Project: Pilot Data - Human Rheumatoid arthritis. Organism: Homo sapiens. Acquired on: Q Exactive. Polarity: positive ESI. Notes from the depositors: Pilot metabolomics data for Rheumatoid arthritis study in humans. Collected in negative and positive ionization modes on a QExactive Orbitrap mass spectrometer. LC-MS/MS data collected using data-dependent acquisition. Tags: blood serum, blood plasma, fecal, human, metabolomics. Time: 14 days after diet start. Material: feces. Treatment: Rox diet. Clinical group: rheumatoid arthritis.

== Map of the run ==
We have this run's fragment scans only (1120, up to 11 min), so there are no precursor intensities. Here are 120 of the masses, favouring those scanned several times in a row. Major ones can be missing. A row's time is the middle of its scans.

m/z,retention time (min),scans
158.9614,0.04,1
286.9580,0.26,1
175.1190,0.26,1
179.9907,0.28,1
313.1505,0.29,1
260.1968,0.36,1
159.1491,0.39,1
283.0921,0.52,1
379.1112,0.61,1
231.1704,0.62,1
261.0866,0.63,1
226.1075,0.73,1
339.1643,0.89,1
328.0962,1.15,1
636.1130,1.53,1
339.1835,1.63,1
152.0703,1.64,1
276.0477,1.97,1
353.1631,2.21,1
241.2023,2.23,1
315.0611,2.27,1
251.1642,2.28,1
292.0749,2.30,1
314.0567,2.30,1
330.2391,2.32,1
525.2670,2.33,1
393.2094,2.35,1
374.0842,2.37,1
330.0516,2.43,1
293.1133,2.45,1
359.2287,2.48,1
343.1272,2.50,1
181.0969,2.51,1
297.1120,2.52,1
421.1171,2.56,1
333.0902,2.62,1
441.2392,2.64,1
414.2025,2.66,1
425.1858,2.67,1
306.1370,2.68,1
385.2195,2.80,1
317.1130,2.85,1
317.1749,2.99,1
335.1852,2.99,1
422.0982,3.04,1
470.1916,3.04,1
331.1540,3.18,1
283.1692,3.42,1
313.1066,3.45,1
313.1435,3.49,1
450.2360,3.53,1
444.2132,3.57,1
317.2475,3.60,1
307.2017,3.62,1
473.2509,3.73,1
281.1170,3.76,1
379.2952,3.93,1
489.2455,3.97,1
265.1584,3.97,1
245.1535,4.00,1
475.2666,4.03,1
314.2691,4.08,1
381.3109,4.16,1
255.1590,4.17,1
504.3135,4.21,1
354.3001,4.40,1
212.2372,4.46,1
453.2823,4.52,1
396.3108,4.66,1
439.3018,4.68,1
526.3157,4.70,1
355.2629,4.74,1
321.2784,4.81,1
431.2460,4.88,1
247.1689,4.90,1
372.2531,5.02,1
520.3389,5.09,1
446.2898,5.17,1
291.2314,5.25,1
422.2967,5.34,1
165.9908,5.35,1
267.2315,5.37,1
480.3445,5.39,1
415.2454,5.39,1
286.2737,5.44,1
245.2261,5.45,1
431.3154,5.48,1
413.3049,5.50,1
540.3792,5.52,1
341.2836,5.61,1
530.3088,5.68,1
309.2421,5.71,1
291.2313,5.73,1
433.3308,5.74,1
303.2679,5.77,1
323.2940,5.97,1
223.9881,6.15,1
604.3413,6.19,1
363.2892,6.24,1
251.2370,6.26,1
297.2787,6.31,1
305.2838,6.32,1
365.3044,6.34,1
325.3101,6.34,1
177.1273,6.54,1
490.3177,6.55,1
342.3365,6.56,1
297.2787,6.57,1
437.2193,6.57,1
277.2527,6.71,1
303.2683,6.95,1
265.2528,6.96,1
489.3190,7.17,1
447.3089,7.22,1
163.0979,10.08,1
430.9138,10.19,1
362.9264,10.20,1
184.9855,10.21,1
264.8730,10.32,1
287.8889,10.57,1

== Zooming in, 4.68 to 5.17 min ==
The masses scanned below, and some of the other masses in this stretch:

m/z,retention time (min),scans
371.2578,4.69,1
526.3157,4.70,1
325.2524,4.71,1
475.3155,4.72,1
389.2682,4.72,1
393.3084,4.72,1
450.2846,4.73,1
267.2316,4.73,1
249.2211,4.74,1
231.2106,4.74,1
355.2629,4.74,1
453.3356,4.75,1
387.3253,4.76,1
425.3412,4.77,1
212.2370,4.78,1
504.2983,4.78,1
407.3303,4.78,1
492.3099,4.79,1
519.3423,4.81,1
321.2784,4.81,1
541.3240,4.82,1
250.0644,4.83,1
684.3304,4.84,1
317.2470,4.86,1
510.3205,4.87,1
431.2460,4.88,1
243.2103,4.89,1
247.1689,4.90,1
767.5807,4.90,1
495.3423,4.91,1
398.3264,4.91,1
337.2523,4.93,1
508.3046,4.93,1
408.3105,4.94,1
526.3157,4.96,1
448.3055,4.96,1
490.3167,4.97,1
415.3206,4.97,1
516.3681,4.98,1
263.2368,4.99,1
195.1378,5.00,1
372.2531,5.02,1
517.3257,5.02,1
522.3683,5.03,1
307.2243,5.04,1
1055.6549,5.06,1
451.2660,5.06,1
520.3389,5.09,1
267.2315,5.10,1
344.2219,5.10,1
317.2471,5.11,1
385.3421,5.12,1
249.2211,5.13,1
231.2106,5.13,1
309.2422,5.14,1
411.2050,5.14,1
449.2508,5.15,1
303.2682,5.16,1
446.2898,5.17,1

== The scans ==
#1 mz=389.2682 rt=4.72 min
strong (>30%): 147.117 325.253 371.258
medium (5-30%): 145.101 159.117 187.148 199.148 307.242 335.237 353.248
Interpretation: Composition C24H37O4+; not identified further. Class: Steroids and steroid derivatives.
Peak formulas, by exact mass: 371.258: C24H35O3+; 353.248: C24H33O2+; 335.237: C24H31O+; 325.253: C23H33O+; 307.242: C23H31+; 199.148: C15H19+; 187.148: C14H19+; 159.117: C12H15+; 147.117: C11H15+; 145.101: C11H13+

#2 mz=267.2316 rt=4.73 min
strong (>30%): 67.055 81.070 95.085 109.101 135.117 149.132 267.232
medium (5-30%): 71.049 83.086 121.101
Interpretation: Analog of FA 18:2;O; mass difference -30.0106, -CH2O. Likely C17H30O2, observed as [M+H]+. The formula is firmer than the structure.
Peak formulas, by exact mass: 267.232: precursor; 149.132: C11H17+; 135.117: C10H15+; 121.101: C9H13+; 109.101: C8H13+; 95.085: C7H11+; 83.086: C6H11+; 81.070: C6H9+; 71.049: C4H7O+; 67.055: C5H7+

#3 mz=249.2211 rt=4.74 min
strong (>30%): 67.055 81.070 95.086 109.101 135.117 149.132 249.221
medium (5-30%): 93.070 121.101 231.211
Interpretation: Elutes with scan 2, and together they fit one molecule, C17H30O2, as [M+H]+ there and [M+H-H2O]+ here. That would make the ion C17H29O+.
Peak formulas, by exact mass: 249.221: precursor; 231.211: C17H27+; 149.132: C11H17+; 135.117: C10H15+; 121.101: C9H13+; 109.101: C8H13+; 95.086: C7H11+; 93.070: C7H9+; 81.070: C6H9+; 67.055: C5H7+

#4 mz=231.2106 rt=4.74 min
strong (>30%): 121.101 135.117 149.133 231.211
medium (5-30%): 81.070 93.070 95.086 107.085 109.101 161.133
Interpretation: Appears at about the same time as scan 2, and together they fit one molecule, C17H30O2, as [M+H]+ there and [M+H-2H2O]+ here. The ion is then C17H27+.
Peak formulas, by exact mass: 231.211: precursor; 161.133: C12H17+; 149.133: C11H17+; 135.117: C10H15+; 121.101: C9H13+; 109.101: C8H13+; 107.085: C8H11+; 95.086: C7H11+; 93.070: C7H9+; 81.070: C6H9+

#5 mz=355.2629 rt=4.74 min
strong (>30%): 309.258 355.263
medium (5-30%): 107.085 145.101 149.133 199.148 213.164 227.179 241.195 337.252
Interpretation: Composition C24H35O2+; not identified further. Class: Steroids and steroid derivatives.
Peak formulas, by exact mass: 355.263: precursor; 337.252: C24H33O+; 309.258: C23H33+; 241.195: C18H25+; 227.179: C17H23+; 213.164: C16H21+; 199.148: C15H19+; 149.133: C11H17+; 145.101: C11H13+; 107.085: C8H11+

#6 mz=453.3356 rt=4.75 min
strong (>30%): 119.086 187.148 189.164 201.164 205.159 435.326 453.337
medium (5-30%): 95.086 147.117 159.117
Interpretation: Composition C30H45O3+; not identified further. Class: Prenol lipids.
Peak formulas, by exact mass: 453.337: precursor; 435.326: C30H43O2+; 205.159: C14H21O+; 201.164: C15H21+; 189.164: C14H21+; 187.148: C14H19+; 159.117: C12H15+; 147.117: C11H15+; 119.086: C9H11+; 95.086: C7H11+

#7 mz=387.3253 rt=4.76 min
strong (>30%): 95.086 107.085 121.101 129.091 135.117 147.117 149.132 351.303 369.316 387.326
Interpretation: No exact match. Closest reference: 24(S)-hydroxycholesterol, CC(C)C(O)CCC(C)C1CCC2C3CC=C4CC(O)CCC4(C)C3CCC12C ([M+H-H2O]+ 385.3465), shifted by +1.9793 (+O -CH2). That gives C26H43O2+. Treat the relationship as a lead only.
Peak formulas, by exact mass: 387.326: precursor; 369.316: C26H41O+; 149.132: C11H17+; 147.117: C11H15+; 135.117: C10H15+; 129.091: C7H13O2+; 121.101: C9H13+; 107.085: C8H11+; 95.086: C7H11+

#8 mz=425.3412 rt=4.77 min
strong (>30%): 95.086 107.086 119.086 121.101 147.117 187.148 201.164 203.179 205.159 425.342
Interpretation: Composition C29H45O2+; not identified further. Class: Prenol lipids.
Peak formulas, by exact mass: 425.342: precursor; 205.159: C14H21O+; 203.179: C15H23+; 201.164: C15H21+; 187.148: C14H19+; 147.117: C11H15+; 121.101: C9H13+; 119.086: C9H11+; 107.086: C8H11+; 95.086: C7H11+

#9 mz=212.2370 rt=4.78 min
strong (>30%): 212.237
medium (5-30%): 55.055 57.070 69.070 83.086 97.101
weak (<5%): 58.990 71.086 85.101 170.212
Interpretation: Composition C14H30N+; not identified further.
Peak formulas, by exact mass: 212.237: precursor; 97.101: C7H13+; 85.101: C6H13+; 83.086: C6H11+; 71.086: C5H11+; 69.070: C5H9+; 57.070: C4H9+; 55.055: C4H7+

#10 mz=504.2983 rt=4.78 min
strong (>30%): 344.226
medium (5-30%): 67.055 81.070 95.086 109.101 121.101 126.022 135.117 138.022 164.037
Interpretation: Tentative composition C25H46NO7S+.
Peak formulas, by exact mass: 344.226: C18H34NO3S+; 164.037: C5H10NO3S+; 138.022: C3H8NO3S+; 135.117: C10H15+; 126.022: C2H8NO3S+; 121.101: C9H13+; 109.101: C8H13+; 95.086: C7H11+; 81.070: C6H9+; 67.055: C5H7+

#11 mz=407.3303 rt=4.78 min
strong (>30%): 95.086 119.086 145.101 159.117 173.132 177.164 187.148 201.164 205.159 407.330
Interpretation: Composition C29H43O+; not identified further.
Peak formulas, by exact mass: 407.330: precursor; 205.159: C14H21O+; 201.164: C15H21+; 187.148: C14H19+; 177.164: C13H21+; 173.132: C13H17+; 159.117: C12H15+; 145.101: C11H13+; 119.086: C9H11+; 95.086: C7H11+

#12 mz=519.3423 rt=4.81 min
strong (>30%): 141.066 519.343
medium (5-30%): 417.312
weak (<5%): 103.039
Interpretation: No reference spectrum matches. Ranked ion formulas (unconfirmed): C29H47N2O6+, score 0.81. If C29H47N2O6+: fragments: 417.312 C25H41N2O3+, 141.066 C6H9N2O2+, 103.039 C4H7O3+.

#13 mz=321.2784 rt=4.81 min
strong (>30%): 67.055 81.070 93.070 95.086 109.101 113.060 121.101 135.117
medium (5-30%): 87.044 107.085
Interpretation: Composition C21H37O2+; not identified further.
Peak formulas, by exact mass: 135.117: C10H15+; 121.101: C9H13+; 113.060: C6H9O2+; 109.101: C8H13+; 107.085: C8H11+; 95.086: C7H11+; 93.070: C7H9+; 87.044: C4H7O2+; 81.070: C6H9+; 67.055: C5H7+

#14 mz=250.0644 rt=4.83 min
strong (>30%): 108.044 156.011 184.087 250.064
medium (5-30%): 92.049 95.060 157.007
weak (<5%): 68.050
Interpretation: Level 2: Sulfapyridine | C11H11N3O2S | [M+H]+ | Nc1ccc(S(=O)(=O)Nc2ccccn2)cc1. Belongs to Benzenoids > Benzene and substituted derivatives.
Peak formulas, by exact mass: 250.064: precursor; 184.087: C11H10N3+; 157.007: C5H5N2O2S+ from *S(=O)(=O)Nc1ccccn1; 156.011: C6H6NO2S+ from *S(=O)(=O)c1ccc(N)cc1; 108.044: C6H6NO+; 95.060: C5H7N2+ from *Nc1ccccn1; 92.049: C6H6N+ from *c1ccc(N)cc1

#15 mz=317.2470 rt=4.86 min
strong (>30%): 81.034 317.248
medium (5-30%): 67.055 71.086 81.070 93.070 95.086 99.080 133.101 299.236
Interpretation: Composition C21H33O2+; not identified further.
Possible structures for C21H32O2 [M+H]+ (probability): 0.11 CCCCCC(=O)C=CC=CCCCCCCCc1ccco1 (in silico); 0.89 something else
Peak formulas, by exact mass: 317.248: precursor; 299.236: C21H31O+; 133.101: C10H13+; 99.080: C6H11O+; 95.086: C7H11+; 93.070: C7H9+; 81.070: C6H9+; 81.034: C5H5O+; 71.086: C5H11+; 67.055: C5H7+

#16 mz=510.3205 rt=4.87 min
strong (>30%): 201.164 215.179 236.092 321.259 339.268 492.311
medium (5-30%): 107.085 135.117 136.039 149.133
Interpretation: Tentative composition C31H44NO5+.
Possible structures for C31H45NO6 [M+H-H2O]+ (probability): 0.20 CC(CCC(=O)Nc1ccc(O)c(C(=O)O)c1)C1CCC2C3CCC4CC(O)CCC4(C)C3CC(O)C12C (in silico); 0.80 something else
Peak formulas, by exact mass: 492.311: C31H42NO4+; 339.268: C24H35O+; 321.259: C24H33+; 236.092: C12H14NO4+; 215.179: C16H23+; 201.164: C15H21+; 149.133: C11H17+; 136.039: C7H6NO2+; 135.117: C10H15+; 107.085: C8H11+

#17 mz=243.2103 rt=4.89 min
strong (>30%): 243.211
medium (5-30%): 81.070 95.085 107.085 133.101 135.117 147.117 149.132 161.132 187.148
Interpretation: Composition C18H27+; not identified further.
Peak formulas, by exact mass: 243.211: precursor; 187.148: C14H19+; 161.132: C12H17+; 149.132: C11H17+; 147.117: C11H15+; 135.117: C10H15+; 133.101: C10H13+; 107.085: C8H11+; 95.085: C7H11+; 81.070: C6H9+

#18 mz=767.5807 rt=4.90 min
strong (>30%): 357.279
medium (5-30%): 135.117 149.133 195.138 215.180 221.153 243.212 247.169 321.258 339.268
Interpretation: Tentatively CC(CCC(=O)OC1CCC2(C)C(CCC3C2CC(O)C2(C)C(C(C)CCC(=O)O)CCC32)C1)C1CCC2C3CCC4CC(O)CCC4(C)C3CC(O)C12C or a related isomer (C48H78O7, [M+H]+). Class: Steroids and steroid derivatives.
Peak formulas, by exact mass: 357.279: C24H37O2+; 339.268: C24H35O+; 321.258: C24H33+; 247.169: C16H23O2+; 221.153: C14H21O2+; 215.180: C16H23+; 195.138: C12H19O2+; 149.133: C11H17+; 135.117: C10H15+

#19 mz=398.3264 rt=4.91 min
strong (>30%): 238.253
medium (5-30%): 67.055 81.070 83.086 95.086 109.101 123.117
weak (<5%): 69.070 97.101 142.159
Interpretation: Composition C23H44NO4+; not identified further.
Peak formulas, by exact mass: 238.253: C16H32N+; 123.117: C9H15+; 109.101: C8H13+; 97.101: C7H13+; 95.086: C7H11+; 83.086: C6H11+; 81.070: C6H9+; 69.070: C5H9+; 67.055: C5H7+

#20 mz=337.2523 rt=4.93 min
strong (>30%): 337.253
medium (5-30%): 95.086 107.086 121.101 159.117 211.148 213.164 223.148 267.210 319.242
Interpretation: Composition C24H33O+; not identified further.
Peak formulas, by exact mass: 337.253: precursor; 319.242: C24H31+; 267.210: C20H27+; 223.148: C17H19+; 213.164: C16H21+; 211.148: C16H19+; 159.117: C12H15+; 121.101: C9H13+; 107.086: C8H11+; 95.086: C7H11+

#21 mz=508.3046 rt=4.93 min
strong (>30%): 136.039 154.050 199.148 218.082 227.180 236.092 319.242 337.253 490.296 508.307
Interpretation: Composition C31H42NO5+; not identified further. Class: Steroids and steroid derivatives.
Peak formulas, by exact mass: 508.307: precursor; 490.296: C31H40NO4+; 337.253: C24H33O+; 319.242: C24H31+; 236.092: C12H14NO4+; 227.180: C17H23+; 218.082: C12H12NO3+; 199.148: C15H19+; 154.050: C7H8NO3+; 136.039: C7H6NO2+

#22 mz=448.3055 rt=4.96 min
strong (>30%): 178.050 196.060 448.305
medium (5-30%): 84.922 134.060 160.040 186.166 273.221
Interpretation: Composition C26H42NO5+; not identified further.
Peak formulas, by exact mass: 448.305: precursor; 273.221: C19H29O+; 196.060: C9H10NO4+; 178.050: C9H8NO3+; 134.060: C8H8NO+

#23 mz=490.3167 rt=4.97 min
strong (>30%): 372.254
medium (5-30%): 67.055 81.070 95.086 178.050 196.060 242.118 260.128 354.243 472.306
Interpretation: Composition C28H44NO6+; not identified further.
Peak formulas, by exact mass: 472.306: C28H42NO5+; 372.254: C23H34NO3+; 354.243: C23H32NO2+; 260.128: C15H18NO3+; 242.118: C15H16NO2+; 196.060: C9H10NO4+; 178.050: C9H8NO3+; 95.086: C7H11+; 81.070: C6H9+; 67.055: C5H7+

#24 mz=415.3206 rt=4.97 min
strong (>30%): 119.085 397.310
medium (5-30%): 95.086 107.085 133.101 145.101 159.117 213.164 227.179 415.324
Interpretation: Composition C27H43O3+; not identified further. Class: Steroids and steroid derivatives.
Peak formulas, by exact mass: 415.324: precursor; 397.310: C27H41O2+; 227.179: C17H23+; 213.164: C16H21+; 159.117: C12H15+; 145.101: C11H13+; 133.101: C10H13+; 119.085: C9H11+; 107.085: C8H11+; 95.086: C7H11+

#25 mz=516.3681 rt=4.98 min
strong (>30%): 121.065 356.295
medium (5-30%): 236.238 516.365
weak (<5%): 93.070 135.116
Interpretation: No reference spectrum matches. Ranked ion formulas (unconfirmed): C31H50NO5+, score 0.86. If C31H50NO5+: fragments: 356.295 C24H38NO+, 236.238 C16H30N+, 121.065 C8H9O+.

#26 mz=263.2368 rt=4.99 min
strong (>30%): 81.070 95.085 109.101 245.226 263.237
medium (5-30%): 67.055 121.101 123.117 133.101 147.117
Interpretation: Composition C18H31O+; not identified further. Class: Fatty Acyls.
Peak formulas, by exact mass: 263.237: precursor; 245.226: C18H29+; 147.117: C11H15+; 133.101: C10H13+; 123.117: C9H15+; 121.101: C9H13+; 109.101: C8H13+; 95.085: C7H11+; 81.070: C6H9+; 67.055: C5H7+

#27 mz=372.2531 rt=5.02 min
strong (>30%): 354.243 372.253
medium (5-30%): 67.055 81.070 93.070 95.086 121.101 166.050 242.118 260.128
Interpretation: Composition C23H34NO3+; not identified further.
Peak formulas, by exact mass: 372.253: precursor; 354.243: C23H32NO2+; 260.128: C15H18NO3+; 242.118: C15H16NO2+; 166.050: C8H8NO3+; 121.101: C9H13+; 95.086: C7H11+; 93.070: C7H9+; 81.070: C6H9+; 67.055: C5H7+

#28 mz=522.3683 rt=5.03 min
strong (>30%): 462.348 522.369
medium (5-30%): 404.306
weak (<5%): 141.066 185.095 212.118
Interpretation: Likely formula C32H47N3O3 ([M+H]+, ion C32H48N3O3+).
Peak formulas, by exact mass: 522.369: precursor; 462.348: C30H44N3O+; 404.306: C27H38N3+; 212.118: C13H14N3+; 141.066: C6H9N2O2+

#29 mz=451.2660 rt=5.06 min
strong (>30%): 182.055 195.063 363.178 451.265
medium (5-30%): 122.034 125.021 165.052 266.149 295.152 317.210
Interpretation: Likely formula C23H40O7 ([M+Na]+, ion C23H40NaO7+).
Peak formulas, by exact mass: 451.265: precursor; 363.178: C18H28NaO6+; 317.210: C18H30NaO3+; 295.152: C14H24NaO5+; 195.063: C8H12NaO4+; 165.052: C7H10NaO3+; 125.021: C4H6NaO3+

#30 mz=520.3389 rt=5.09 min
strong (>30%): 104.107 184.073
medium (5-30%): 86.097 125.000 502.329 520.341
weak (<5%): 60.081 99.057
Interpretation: Level 3: LPC 18:2 | C26H50NO7P | [M+H]+.
Peak formulas, by exact mass: 520.341: precursor; 502.329: C26H49NO6P+; 184.073: C5H15NO4P+; 125.000: C2H6O4P+; 104.107: C5H14NO+; 86.097: C5H12N+

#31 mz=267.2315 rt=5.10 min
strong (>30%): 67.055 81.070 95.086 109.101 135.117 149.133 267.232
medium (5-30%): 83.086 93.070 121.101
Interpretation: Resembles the [M+H]+ spectrum of FA 20:2 (m/z 309.2788); the precursor differs by -C3H6. Formula C17H30O2, [M+H]+. Probably C3H6 fewer (shorter chain); the site is not known. Treat the relationship as a lead only.
Peak formulas, by exact mass: 267.232: precursor; 149.133: C11H17+; 135.117: C10H15+; 121.101: C9H13+; 109.101: C8H13+; 95.086: C7H11+; 93.070: C7H9+; 83.086: C6H11+; 81.070: C6H9+; 67.055: C5H7+

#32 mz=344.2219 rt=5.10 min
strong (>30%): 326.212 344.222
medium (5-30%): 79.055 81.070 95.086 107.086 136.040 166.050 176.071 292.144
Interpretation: Likely formula C21H29NO3 ([M+H]+, ion C21H30NO3+).
Possible structures for C21H29NO3 [M+H]+ (probability): 0.17 5-epi-Smenospongine, C=C1CCCC2C1(C)CCC(C)C2(C)CC1=C(O)C(=O)C=C(N)C1=O; 0.07 dysideamine, CC1=CCCC2C(C)C(C)(CC3=C(O)C(=O)C=C(N)C3=O)CCC12C; 0.07 C=C1CCCC2(C)C1CCC(C)C2(C)CC1=C(O)C(=O)C=C(N)C1=O; 0.69 something else
Peak formulas, by exact mass: 344.222: precursor; 326.212: C21H28NO2+; 176.071: C10H10NO2+; 166.050: C8H8NO3+; 136.040: C7H6NO2+; 107.086: C8H11+; 95.086: C7H11+; 81.070: C6H9+; 79.055: C6H7+

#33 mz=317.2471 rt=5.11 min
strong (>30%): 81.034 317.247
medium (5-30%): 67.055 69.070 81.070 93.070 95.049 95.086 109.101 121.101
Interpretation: Composition C21H33O2+; not identified further.
Possible structures for C21H32O2 [M+H]+ (probability): 0.11 CCCCCC(=O)C=CC=CCCCCCCCc1ccco1 (in silico); 0.89 something else
Peak formulas, by exact mass: 317.247: precursor; 121.101: C9H13+; 109.101: C8H13+; 95.086: C7H11+; 95.049: C6H7O+; 93.070: C7H9+; 81.070: C6H9+; 81.034: C5H5O+; 69.070: C5H9+; 67.055: C5H7+

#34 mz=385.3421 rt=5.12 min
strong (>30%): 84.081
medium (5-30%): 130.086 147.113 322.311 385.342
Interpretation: Likely formula C22H44N2O3 ([M+H]+, ion C22H45N2O3+). Class: Carboxylic acids and derivatives.
Possible structures for C22H44N2O3 [M+H]+ (probability): 0.18 2-amino-6-(hexadecanoylamino)hexanoic acid, CCCCCCCCCCCCCCCC(=O)NCCCCC(N)C(=O)O; 0.12 Lys-C16:0, CCCCCCCCCCCCCCCC(=O)NC(CCCCN)C(=O)O; 0.70 something else
Peak formulas, by exact mass: 385.342: precursor; 322.311: C21H40NO+; 147.113: C6H15N2O2+; 130.086: C6H12NO2+; 84.081: C5H10N+

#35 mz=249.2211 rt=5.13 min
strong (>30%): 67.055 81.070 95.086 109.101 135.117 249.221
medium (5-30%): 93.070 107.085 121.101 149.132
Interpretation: Elutes with scan 31, and together they fit one molecule, C17H30O2, as [M+H]+ there and [M+H-H2O]+ here. The ion is then C17H29O+.
Peak formulas, by exact mass: 249.221: precursor; 149.132: C11H17+; 135.117: C10H15+; 121.101: C9H13+; 109.101: C8H13+; 107.085: C8H11+; 95.086: C7H11+; 93.070: C7H9+; 81.070: C6H9+; 67.055: C5H7+

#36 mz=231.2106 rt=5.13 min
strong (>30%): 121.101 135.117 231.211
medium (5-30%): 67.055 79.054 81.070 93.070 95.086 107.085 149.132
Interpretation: Elutes with scan 31, and together they fit one molecule, C17H30O2, as [M+H]+ there and [M+H-2H2O]+ here. The ion is then C17H27+.
Peak formulas, by exact mass: 231.211: precursor; 149.132: C11H17+; 135.117: C10H15+; 121.101: C9H13+; 107.085: C8H11+; 95.086: C7H11+; 93.070: C7H9+; 81.070: C6H9+; 79.054: C6H7+; 67.055: C5H7+

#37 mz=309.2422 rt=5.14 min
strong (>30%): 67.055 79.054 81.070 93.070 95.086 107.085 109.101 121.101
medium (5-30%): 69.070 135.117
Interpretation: Composition C19H33O3+; not identified further.
Peak formulas, by exact mass: 135.117: C10H15+; 121.101: C9H13+; 109.101: C8H13+; 107.085: C8H11+; 95.086: C7H11+; 93.070: C7H9+; 81.070: C6H9+; 79.054: C6H7+; 69.070: C5H9+; 67.055: C5H7+

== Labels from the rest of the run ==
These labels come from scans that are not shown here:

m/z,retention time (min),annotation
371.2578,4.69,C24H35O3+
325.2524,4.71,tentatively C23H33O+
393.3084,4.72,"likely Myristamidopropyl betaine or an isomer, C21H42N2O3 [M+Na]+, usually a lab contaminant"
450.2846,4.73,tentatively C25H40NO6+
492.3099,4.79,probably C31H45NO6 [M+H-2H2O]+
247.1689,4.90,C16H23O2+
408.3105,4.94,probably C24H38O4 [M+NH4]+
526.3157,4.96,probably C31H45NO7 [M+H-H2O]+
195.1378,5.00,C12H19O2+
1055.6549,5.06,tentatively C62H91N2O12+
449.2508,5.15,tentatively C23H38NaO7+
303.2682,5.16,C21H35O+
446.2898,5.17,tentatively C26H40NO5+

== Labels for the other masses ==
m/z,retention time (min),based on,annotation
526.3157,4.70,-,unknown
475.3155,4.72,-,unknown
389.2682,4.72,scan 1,C24H37O4+
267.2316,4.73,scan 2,probably C17H30O2 [M+H]+
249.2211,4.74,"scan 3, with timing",probably [M+H-H2O]+ of the molecule that gives 267.2316 (C17H30O2)
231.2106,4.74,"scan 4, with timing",probably [M+H-2H2O]+ of the molecule that gives 267.2316 (C17H30O2)
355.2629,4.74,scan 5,C24H35O2+
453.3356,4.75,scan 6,C30H45O3+
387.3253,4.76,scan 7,C26H43O2+
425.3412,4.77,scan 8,C29H45O2+
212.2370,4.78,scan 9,C14H30N+
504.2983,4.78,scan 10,tentatively C25H46NO7S+
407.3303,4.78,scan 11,C29H43O+
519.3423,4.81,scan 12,unknown
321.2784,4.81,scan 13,C21H37O2+
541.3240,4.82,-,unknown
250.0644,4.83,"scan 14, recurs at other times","putatively Sulfapyridine, C11H11N3O2S [M+H]+, often an added standard (perhaps background, or a peak's tail)"
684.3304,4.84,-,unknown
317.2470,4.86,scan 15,C21H33O2+
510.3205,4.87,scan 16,tentatively C31H44NO5+
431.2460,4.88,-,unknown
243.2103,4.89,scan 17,C18H27+
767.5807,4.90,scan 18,"tentatively CC(CCC(=O)OC1CCC2(C)C(CCC3C2CC(O)C2(C)C(C(C)CCC(=O)O)CCC32)C1)C1CCC2C3CCC4CC(O)CCC4(C)C3CC(O)C12C or an isomer, C48H78O7 [M+H]+"
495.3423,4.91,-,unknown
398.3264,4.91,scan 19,C23H44NO4+
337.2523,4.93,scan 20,C24H33O+
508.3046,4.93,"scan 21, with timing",probably [M+H-2H2O]+ of the molecule that gives 526.3157 (C31H45NO7)
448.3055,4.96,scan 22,C26H42NO5+
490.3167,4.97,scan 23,C28H44NO6+
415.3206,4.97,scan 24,C27H43O3+
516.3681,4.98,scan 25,unknown
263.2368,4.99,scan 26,C18H31O+
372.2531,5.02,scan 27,C23H34NO3+
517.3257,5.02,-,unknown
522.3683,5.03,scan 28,probably C32H47N3O3 [M+H]+
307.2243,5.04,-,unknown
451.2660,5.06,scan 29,probably C23H40O7 [M+Na]+
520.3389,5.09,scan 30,"LPC 18:2, C26H50NO7P [M+H]+"
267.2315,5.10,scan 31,probably C17H30O2 [M+H]+
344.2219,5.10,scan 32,probably C21H29NO3 [M+H]+
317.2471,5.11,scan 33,C21H33O2+
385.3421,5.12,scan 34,probably C22H44N2O3 [M+H]+
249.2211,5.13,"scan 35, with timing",probably [M+H-H2O]+ of the molecule that gives 267.2315 (C17H30O2)
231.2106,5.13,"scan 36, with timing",probably [M+H-2H2O]+ of the molecule that gives 267.2315 (C17H30O2)
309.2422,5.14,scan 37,C19H33O3+
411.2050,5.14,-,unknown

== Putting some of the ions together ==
- At 4.73 min, 3 masses probably come from one molecule, C17H30O2: 267.2316 [M+H]+, 249.2211 [M+H-H2O]+ and 231.2106 [M+H-2H2O]+.
- At 4.96 min, 2 masses probably come from one molecule, C31H45NO7: 526.3157 [M+H-H2O]+ and 508.3046 [M+H-2H2O]+.
- At 5.10 min, 3 masses probably come from one molecule, C17H30O2: 267.2315 [M+H]+, 249.2211 [M+H-H2O]+ and 231.2106 [M+H-2H2O]+.